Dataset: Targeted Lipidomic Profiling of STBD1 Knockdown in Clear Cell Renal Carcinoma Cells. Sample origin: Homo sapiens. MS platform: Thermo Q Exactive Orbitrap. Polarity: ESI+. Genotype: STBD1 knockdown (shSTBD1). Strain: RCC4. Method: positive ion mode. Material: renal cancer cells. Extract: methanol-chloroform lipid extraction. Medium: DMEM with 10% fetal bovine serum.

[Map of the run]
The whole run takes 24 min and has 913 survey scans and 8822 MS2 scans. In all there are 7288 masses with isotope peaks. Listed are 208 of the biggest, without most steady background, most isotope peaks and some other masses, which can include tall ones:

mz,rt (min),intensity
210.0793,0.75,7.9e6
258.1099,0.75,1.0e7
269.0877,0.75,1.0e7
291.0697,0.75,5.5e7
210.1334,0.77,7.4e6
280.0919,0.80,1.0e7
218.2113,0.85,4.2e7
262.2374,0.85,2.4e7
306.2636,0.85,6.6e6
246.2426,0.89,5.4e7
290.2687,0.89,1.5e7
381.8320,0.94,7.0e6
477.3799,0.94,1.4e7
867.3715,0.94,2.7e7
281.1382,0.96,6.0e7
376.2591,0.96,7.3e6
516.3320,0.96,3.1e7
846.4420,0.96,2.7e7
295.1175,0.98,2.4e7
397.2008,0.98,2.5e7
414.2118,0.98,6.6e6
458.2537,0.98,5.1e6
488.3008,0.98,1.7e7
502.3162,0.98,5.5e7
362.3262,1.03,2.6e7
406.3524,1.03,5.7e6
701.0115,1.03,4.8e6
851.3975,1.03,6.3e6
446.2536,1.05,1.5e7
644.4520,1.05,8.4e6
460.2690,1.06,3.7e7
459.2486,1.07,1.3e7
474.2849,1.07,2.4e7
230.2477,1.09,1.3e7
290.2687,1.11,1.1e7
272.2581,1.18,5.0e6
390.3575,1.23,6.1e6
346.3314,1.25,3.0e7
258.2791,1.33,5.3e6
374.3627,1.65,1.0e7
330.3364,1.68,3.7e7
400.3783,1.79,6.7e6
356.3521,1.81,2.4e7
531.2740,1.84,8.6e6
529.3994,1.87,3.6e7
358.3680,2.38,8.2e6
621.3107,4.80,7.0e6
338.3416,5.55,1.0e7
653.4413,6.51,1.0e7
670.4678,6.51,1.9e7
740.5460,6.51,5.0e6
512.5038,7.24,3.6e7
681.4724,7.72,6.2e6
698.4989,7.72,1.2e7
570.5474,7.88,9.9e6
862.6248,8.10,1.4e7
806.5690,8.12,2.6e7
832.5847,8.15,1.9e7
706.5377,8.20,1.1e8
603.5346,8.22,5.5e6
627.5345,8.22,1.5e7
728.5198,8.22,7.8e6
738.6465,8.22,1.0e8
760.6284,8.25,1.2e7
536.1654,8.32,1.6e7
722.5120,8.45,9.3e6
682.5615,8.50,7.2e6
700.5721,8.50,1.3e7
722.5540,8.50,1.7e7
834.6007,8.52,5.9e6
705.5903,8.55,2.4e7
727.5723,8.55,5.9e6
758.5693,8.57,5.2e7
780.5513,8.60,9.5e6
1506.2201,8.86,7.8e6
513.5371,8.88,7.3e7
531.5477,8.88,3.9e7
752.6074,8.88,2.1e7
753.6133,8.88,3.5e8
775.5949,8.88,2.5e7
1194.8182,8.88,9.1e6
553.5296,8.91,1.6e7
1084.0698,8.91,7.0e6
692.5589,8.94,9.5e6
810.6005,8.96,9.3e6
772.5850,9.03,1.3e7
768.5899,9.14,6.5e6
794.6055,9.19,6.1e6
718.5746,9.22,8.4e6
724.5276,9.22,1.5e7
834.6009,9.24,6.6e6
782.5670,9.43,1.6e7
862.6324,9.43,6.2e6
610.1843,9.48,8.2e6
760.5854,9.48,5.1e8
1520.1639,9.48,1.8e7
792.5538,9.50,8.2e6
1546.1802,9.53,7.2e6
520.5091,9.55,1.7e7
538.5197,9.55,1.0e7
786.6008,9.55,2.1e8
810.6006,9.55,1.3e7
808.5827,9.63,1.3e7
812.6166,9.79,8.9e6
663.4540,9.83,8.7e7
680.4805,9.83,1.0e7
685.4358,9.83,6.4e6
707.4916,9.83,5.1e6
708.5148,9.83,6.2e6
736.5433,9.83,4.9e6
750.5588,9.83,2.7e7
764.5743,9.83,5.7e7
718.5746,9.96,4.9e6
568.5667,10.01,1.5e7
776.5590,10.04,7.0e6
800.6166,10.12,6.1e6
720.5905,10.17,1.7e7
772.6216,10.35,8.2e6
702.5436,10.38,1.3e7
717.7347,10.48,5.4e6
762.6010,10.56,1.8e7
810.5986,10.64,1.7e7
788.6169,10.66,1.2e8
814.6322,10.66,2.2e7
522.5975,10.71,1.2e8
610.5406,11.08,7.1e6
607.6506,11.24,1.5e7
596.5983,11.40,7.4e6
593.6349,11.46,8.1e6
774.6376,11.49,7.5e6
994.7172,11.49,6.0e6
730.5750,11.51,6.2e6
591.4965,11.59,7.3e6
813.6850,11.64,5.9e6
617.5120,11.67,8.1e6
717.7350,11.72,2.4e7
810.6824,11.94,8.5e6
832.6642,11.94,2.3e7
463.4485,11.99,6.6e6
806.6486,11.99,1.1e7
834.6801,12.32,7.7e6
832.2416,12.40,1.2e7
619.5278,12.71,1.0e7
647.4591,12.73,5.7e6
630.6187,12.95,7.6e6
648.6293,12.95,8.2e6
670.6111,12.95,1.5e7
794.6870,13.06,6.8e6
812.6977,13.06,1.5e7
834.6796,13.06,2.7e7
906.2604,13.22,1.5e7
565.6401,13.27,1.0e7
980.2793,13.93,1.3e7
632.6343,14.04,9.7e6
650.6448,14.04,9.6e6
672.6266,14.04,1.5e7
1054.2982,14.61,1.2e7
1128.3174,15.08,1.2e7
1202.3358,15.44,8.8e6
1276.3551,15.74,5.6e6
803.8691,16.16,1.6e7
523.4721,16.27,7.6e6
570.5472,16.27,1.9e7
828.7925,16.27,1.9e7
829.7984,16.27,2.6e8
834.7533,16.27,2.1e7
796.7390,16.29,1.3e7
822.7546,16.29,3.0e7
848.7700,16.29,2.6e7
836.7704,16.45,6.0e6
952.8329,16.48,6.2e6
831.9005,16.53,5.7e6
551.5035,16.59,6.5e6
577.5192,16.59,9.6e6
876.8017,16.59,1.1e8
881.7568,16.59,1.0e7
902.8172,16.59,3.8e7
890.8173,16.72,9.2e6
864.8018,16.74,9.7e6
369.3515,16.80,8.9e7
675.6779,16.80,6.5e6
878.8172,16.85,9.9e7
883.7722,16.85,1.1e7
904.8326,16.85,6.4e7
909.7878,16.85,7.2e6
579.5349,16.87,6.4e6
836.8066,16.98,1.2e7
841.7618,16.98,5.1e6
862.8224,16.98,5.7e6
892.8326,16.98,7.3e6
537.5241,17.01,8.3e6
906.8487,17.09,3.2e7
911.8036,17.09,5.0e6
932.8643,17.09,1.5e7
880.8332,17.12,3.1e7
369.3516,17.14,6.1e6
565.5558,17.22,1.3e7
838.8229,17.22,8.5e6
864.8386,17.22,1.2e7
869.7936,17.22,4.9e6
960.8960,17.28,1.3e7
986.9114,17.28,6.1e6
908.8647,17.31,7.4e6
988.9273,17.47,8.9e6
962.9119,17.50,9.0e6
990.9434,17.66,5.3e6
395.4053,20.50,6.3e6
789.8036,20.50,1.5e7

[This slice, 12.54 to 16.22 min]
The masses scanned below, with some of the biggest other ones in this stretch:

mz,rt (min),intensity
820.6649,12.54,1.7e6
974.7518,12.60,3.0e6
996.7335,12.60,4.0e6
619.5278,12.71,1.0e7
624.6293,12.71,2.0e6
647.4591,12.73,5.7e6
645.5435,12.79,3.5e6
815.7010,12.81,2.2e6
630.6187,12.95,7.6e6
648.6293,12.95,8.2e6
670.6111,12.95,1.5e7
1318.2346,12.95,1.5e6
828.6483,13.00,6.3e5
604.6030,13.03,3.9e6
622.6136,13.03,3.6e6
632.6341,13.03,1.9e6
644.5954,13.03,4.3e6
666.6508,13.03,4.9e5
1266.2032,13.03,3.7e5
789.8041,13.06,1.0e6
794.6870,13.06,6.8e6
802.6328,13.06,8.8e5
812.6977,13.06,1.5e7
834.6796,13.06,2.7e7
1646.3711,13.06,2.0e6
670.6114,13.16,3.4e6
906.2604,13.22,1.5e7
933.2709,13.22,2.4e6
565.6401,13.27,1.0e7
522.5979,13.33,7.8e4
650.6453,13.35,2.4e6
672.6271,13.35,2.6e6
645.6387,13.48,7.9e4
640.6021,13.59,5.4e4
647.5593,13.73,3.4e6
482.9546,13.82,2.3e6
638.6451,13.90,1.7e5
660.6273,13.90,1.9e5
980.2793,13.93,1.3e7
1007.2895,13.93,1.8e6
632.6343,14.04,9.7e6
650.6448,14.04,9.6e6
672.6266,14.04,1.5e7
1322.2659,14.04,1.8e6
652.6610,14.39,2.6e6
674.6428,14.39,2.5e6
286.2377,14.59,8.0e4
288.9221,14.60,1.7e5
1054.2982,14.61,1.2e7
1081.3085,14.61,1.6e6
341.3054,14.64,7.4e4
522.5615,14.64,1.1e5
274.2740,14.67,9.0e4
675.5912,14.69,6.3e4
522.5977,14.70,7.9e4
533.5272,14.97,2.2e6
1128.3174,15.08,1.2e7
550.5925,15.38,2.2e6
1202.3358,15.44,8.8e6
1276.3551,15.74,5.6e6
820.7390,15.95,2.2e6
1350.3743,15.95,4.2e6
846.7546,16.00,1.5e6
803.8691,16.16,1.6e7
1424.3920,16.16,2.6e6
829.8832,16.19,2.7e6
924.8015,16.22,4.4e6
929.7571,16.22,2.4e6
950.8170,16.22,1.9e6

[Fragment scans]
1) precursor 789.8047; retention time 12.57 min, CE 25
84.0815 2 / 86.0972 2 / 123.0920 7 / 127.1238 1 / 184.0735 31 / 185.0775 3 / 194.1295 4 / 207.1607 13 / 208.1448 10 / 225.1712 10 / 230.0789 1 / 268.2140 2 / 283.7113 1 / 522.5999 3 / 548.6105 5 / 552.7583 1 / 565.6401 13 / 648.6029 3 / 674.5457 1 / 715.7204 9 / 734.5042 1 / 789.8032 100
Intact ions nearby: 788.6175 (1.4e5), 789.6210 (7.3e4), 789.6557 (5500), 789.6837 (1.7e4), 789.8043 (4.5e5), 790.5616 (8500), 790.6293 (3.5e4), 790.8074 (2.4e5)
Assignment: Small ions: 123.0920 C7H11N2+, 86.0972 C5H12N+, 84.0815 C5H10N+. No formula scored well. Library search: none.

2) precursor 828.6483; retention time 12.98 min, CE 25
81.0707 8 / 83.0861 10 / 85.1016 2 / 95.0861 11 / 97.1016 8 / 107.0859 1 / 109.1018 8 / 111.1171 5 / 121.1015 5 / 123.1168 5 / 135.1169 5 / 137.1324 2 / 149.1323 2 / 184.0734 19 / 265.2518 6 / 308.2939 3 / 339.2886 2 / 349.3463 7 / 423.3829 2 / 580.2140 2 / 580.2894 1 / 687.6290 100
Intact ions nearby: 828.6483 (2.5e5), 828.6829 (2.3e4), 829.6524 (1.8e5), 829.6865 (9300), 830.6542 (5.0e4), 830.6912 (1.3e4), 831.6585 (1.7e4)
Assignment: Composition C47H91NO8P+; not identified further.

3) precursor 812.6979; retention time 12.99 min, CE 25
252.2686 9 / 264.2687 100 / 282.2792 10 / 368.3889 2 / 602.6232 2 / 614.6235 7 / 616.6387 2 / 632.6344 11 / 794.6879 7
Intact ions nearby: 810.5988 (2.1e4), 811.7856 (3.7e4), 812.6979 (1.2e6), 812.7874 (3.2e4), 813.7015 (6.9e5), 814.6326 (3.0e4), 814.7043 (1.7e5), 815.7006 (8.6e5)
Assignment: The fragments point to hexosylceramide: HexCer 18:1;O2/24:0, C48H93NO8, [M+H]+.
Fragment ions: 794.6879 C48H92NO7+

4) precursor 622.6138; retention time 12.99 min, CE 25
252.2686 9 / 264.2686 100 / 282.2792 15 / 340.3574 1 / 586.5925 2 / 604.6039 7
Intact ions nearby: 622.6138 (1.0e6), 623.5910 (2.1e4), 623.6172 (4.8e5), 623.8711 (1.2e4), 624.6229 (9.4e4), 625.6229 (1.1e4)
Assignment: ceramide; Cer 18:1;O2/22:0; C40H79NO3; [M+H]+. Double-bond positions are not determined.
Fragment ions: 604.6039 C40H78NO2+

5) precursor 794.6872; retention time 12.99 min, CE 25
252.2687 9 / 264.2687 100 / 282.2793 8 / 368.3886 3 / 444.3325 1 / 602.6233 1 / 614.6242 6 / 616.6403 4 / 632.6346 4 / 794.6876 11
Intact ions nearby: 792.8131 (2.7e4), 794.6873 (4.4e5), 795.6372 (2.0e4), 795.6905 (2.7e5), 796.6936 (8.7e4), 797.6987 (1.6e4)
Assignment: Elutes with scan 3, and together they fit one molecule, C48H93NO8, as [M+H]+ there and [M+H-H2O]+ here. The ion is then C48H92NO7+.

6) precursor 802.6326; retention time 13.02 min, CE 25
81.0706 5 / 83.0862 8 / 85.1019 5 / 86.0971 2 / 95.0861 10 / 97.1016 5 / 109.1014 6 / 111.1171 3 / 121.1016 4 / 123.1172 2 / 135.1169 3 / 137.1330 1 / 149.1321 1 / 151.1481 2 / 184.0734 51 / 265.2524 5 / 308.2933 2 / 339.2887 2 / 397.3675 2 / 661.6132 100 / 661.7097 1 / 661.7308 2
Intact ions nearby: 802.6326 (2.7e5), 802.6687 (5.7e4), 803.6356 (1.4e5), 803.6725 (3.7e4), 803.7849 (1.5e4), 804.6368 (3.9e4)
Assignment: Composition C45H89NO8P+; not identified further.

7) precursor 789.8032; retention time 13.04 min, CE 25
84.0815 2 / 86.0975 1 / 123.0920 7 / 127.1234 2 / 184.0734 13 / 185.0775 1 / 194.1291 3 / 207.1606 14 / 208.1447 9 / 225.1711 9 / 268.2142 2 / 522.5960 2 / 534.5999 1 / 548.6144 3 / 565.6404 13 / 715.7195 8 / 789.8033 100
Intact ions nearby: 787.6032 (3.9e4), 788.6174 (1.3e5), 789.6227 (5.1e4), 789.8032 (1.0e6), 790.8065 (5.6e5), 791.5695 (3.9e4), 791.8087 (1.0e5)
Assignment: Small ions: 127.1234 C7H15N2+, 123.0920 C7H11N2+, 84.0815 C5H10N+. Possible markers: 84.0815 (lysine or pipecolate immonium). No formula scored well. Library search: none.

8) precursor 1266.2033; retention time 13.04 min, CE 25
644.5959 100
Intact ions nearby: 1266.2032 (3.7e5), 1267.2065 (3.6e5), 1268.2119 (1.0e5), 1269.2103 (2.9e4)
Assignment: Appears at about the same time as scan 4, and together they fit one molecule, C40H79NO3, as [M+H]+ there and [2M+Na]+ here. The ion is then C80H158N2NaO6+.

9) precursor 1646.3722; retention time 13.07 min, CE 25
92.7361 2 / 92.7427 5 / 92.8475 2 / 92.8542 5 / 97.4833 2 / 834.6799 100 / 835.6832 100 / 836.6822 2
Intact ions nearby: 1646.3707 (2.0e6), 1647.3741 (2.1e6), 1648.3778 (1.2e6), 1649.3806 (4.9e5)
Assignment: Comes out with scan 3, and together they fit one molecule, C48H93NO8, as [M+H]+ there and [2M+Na]+ here. The ion is then C96H186N2NaO16+.

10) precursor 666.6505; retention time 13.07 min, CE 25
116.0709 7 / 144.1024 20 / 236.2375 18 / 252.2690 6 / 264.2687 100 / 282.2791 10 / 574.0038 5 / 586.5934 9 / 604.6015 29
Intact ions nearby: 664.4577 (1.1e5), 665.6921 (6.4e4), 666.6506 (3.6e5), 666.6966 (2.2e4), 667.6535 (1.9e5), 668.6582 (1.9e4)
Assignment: Small ions: 144.1024 C7H14NO2+, 116.0709 C5H10NO2+. No formula scored well. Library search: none.

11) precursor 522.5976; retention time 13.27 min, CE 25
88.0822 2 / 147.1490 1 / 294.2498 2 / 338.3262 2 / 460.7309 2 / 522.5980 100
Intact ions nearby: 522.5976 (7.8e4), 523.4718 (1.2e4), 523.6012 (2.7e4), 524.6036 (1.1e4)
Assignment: Tentative composition C36H76N+.

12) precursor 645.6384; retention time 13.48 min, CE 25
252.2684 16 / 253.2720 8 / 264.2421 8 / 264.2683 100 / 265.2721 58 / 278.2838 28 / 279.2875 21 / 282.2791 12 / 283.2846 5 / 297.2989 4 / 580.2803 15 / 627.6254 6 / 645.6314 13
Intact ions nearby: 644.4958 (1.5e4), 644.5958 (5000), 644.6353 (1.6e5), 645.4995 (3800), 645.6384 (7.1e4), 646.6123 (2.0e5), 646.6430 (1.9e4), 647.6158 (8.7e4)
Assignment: Composition C43H82NO2+; not identified further. What was isolated is the M+1 isotope of that ion.

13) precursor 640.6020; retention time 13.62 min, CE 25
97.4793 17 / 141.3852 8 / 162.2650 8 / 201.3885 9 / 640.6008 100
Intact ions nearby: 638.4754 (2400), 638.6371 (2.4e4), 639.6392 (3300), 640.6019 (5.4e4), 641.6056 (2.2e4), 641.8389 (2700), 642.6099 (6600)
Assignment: Composition C41H79NNaO2+; not identified further. This ion alone may not settle the call.

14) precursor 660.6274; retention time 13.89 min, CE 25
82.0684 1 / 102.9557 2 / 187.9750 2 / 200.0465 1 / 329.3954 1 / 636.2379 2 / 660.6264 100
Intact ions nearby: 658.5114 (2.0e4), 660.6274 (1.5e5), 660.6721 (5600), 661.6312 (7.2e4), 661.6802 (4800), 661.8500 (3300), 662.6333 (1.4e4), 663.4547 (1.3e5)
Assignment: Composition C41H83NNaO3+; not identified further. This ion alone may not settle the call.

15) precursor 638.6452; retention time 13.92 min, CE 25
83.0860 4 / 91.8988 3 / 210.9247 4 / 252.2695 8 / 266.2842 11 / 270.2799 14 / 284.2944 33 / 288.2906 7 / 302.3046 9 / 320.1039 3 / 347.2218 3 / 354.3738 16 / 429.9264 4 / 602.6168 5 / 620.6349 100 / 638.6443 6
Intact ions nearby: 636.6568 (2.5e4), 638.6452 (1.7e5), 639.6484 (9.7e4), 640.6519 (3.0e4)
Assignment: Likely the lipid Cer 41:0;O2 (C41H83NO3, [M+H]+). Estimated probability 0.80.
Fragment ions: 252.2695 C17H34N+ | 270.2799 C17H36NO+ | 288.2906 C17H38NO2+ | 354.3738 C23H48NO+ | 620.6349 C41H82NO2+ | 638.6443 C41H84NO3+ (precursor)

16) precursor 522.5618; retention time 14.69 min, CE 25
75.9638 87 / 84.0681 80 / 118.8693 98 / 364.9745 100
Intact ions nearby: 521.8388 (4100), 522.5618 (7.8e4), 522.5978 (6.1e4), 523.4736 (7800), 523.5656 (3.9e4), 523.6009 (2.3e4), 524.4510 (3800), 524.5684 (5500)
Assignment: Reads as inorganic or metal-containing ion. Estimated probability 0.65.

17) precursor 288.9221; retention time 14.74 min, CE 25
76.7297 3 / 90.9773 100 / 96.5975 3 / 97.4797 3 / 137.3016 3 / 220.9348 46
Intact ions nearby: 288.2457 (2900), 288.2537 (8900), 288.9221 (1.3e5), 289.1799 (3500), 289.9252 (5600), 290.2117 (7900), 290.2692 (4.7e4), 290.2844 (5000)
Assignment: Reads as inorganic or metal-containing ion. This scan alone may not settle the call. Estimated probability 0.78.

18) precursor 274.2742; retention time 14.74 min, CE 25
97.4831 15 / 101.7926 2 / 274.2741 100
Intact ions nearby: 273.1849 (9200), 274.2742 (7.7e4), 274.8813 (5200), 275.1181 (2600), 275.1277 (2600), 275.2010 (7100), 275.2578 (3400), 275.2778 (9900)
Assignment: Tentative composition C16H36NO2+. This scan alone may not settle the call.

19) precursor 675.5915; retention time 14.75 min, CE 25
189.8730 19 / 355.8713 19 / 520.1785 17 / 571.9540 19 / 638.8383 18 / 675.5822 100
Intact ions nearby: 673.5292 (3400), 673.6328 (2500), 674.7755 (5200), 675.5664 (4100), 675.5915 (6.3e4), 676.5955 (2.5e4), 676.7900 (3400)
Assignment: Reads as inorganic or metal-containing ion. Estimated probability 0.65.

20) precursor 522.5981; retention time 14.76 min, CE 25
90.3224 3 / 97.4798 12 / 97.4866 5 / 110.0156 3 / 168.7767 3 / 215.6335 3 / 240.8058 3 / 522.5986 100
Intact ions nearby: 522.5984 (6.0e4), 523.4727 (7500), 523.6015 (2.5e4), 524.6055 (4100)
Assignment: Tentative composition C36H76N+. This scan alone may not settle the call.

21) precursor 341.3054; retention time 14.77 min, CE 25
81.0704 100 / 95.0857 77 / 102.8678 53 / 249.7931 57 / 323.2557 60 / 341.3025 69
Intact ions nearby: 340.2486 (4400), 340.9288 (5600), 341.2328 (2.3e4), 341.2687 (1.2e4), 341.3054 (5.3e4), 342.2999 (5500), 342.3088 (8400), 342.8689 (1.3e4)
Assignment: Tentative composition C21H41O3+. Estimated probability 0.88.
Fragment ions: 81.0704 C6H9+ | 95.0857 C7H11+
Chance of each structure for C21H40O3 [M+H]+: methyl 3-oxoicosanoate, CCCCCCCCCCCCCCCCCC(=O)CC(=O)OC: 0.07 | other: 0.93

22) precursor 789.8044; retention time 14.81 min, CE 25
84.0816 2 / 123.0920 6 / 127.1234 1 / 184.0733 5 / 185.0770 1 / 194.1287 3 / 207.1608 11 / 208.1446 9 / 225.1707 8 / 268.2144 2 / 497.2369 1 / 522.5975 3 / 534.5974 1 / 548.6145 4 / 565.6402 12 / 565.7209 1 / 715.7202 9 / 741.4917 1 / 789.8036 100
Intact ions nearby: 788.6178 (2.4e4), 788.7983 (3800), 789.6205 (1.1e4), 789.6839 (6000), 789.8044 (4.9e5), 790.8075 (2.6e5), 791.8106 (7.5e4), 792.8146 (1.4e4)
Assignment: Small ions: 127.1234 C7H15N2+, 123.0920 C7H11N2+, 84.0816 C5H10N+. Possible markers: 84.0816 (lysine or pipecolate immonium). No formula scored well. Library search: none.

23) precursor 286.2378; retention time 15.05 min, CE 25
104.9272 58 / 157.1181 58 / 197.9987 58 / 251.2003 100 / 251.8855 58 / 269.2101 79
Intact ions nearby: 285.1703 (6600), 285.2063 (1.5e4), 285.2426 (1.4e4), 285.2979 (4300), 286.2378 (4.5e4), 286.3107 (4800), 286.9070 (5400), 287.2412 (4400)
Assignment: Tentative composition C16H32NO3+. This scan alone may not settle the call.

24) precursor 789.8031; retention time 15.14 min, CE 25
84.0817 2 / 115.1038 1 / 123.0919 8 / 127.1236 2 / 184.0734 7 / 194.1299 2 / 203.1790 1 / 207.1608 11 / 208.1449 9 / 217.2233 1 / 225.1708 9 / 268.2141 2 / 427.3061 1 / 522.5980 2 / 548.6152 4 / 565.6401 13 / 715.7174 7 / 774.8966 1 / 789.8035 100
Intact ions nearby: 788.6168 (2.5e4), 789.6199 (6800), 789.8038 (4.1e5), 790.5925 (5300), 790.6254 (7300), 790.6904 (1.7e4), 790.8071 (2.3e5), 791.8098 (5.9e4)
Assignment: Small ions: 127.1236 C7H15N2+, 123.0919 C7H11N2+, 84.0817 C5H10N+. No formula scored well. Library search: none.

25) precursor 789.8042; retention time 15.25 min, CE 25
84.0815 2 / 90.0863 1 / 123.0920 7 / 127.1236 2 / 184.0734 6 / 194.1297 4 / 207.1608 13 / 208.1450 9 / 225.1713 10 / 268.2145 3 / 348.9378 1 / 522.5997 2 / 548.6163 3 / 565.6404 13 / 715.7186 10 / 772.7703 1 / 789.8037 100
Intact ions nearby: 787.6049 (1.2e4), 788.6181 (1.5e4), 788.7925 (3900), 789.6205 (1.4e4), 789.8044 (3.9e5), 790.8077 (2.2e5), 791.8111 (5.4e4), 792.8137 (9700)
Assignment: Small ions: 127.1236 C7H15N2+, 123.0920 C7H11N2+, 84.0815 C5H10N+. Possible markers: 84.0815 (lysine or pipecolate immonium). No formula scored well. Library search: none.

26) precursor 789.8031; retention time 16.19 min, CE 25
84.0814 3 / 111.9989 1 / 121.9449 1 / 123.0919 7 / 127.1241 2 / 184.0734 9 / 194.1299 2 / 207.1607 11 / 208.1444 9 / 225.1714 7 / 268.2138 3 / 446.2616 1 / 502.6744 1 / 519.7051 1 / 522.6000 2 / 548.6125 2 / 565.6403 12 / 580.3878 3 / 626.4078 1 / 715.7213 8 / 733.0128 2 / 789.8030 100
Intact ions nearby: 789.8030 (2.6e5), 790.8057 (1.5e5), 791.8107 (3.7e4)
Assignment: Small ions: 127.1241 C7H15N2+, 123.0919 C7H11N2+, 84.0814 C5H10N+. Possible markers: 84.0814 (lysine or pipecolate immonium). No formula scored well. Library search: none.

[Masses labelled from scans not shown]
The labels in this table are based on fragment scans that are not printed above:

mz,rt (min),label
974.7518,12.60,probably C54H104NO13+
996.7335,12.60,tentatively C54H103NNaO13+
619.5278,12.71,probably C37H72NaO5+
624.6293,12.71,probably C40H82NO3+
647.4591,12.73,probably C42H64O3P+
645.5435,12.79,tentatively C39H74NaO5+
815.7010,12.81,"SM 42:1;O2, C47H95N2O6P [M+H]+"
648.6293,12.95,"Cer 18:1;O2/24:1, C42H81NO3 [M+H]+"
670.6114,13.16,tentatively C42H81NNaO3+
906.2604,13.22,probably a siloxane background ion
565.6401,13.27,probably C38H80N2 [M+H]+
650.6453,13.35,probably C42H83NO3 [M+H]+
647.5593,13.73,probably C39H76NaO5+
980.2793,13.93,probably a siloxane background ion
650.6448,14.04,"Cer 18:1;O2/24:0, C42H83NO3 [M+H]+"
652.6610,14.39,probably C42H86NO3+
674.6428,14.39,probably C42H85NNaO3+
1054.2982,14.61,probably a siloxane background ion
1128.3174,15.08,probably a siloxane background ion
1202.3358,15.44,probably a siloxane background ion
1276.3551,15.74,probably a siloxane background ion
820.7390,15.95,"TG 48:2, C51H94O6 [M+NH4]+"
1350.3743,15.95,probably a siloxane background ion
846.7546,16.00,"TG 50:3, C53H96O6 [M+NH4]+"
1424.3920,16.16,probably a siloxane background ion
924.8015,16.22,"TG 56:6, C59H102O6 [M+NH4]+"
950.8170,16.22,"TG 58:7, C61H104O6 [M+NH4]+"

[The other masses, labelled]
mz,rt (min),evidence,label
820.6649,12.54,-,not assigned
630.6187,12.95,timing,probably [M+H-H2O]+ of the molecule that gives 648.6293 (Cer 18:1;O2/24:1)
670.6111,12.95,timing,probably [M+Na]+ of the molecule that gives 648.6293 (Cer 18:1;O2/24:1)
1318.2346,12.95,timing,probably [2M+Na]+ of the molecule that gives 648.6293 (Cer 18:1;O2/24:1)
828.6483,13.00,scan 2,probably C47H91NO8P+
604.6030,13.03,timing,probably [M+H-H2O]+ of the molecule that gives 622.6136 (Cer 18:1;O2/22:0)
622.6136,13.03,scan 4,"Cer 18:1;O2/22:0, C40H79NO3 [M+H]+"
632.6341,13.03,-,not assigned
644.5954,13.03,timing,probably [M+Na]+ of the molecule that gives 622.6136 (Cer 18:1;O2/22:0)
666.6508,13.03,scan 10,not assigned
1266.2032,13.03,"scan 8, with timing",probably [2M+Na]+ of the molecule that gives 622.6136 (Cer 18:1;O2/22:0)
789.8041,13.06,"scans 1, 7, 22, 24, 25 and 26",not assigned
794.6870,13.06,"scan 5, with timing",probably [M+H-H2O]+ of the molecule that gives 812.6977 (HexCer 18:1;O2/24:0)
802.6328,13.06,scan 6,probably C45H89NO8P+
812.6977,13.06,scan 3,"HexCer 18:1;O2/24:0, C48H93NO8 [M+H]+"
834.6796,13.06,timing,probably [M+Na]+ of the molecule that gives 812.6977 (HexCer 18:1;O2/24:0)
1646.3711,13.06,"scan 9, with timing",probably [2M+Na]+ of the molecule that gives 812.6977 (HexCer 18:1;O2/24:0)
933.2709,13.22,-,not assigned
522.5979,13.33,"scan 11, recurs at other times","tentatively C36H76N+ (perhaps background, or a peak's tail)"
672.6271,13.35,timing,probably [M+Na]+ of the molecule that gives 650.6453 (C42H83NO3)
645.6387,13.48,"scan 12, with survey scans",probably an isotope peak of 644.6354
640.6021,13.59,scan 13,probably C41H79NNaO2+
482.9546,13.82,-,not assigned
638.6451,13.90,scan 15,"likely Cer 41:0;O2, C41H83NO3 [M+H]+"
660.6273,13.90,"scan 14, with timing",probably [M+Na]+ of the molecule that gives 638.6451 (likely Cer 41:0;O2)
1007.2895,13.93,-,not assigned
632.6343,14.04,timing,probably [M+H-H2O]+ of the molecule that gives 650.6448 (Cer 18:1;O2/24:0)
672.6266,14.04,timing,probably [M+Na]+ of the molecule that gives 650.6448 (Cer 18:1;O2/24:0)
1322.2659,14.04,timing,probably [2M+Na]+ of the molecule that gives 650.6448 (Cer 18:1;O2/24:0)
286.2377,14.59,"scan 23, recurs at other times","tentatively C16H32NO3+ (perhaps background, or a peak's tail)"
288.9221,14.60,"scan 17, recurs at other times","probably an inorganic or metal-containing ion (perhaps background, or a peak's tail)"
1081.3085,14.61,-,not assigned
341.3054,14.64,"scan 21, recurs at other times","tentatively C21H41O3+ (perhaps background, or a peak's tail)"
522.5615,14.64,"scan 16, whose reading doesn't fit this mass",not assigned
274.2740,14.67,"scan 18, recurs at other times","tentatively C16H36NO2+ (perhaps background, or a peak's tail)"
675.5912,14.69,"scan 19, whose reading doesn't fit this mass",not assigned
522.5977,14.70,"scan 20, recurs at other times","tentatively C36H76N+ (perhaps background, or a peak's tail)"
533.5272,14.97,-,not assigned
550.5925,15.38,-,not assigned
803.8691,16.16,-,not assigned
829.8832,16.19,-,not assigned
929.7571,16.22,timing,probably [M+Na]+ of the molecule that gives 924.8015 (TG 56:6)

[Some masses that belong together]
- At 12.95 min, 4 masses probably come from one molecule, Cer 18:1;O2/24:1 (C42H81NO3): 648.6293 [M+H]+, 670.6111 [M+Na]+, 630.6187 [M+H-H2O]+ and 1318.2346 [2M+Na]+.
- At 13.03 min, 4 masses probably come from one molecule, Cer 18:1;O2/22:0 (C40H79NO3): 622.6136 [M+H]+, 644.5954 [M+Na]+, 604.6030 [M+H-H2O]+ and 1266.2032 [2M+Na]+.
- At 13.06 min, 4 masses probably come from one molecule, HexCer 18:1;O2/24:0 (C48H93NO8): 812.6977 [M+H]+, 834.6796 [M+Na]+, 794.6870 [M+H-H2O]+ and 1646.3711 [2M+Na]+.
- At 13.35 min, 2 masses probably come from one molecule, C42H83NO3: 650.6453 [M+H]+ and 672.6271 [M+Na]+.
- At 13.90 min, 2 masses probably come from one molecule, likely Cer 41:0;O2 (C41H83NO3): 638.6451 [M+H]+ and 660.6273 [M+Na]+.
- At 14.04 min, 4 masses probably come from one molecule, Cer 18:1;O2/24:0 (C42H83NO3): 650.6448 [M+H]+, 672.6266 [M+Na]+, 632.6343 [M+H-H2O]+ and 1322.2659 [2M+Na]+.
- At 16.22 min, 2 masses probably come from one molecule, TG 56:6 (C59H102O6): 924.8015 [M+NH4]+ and 929.7571 [M+Na]+.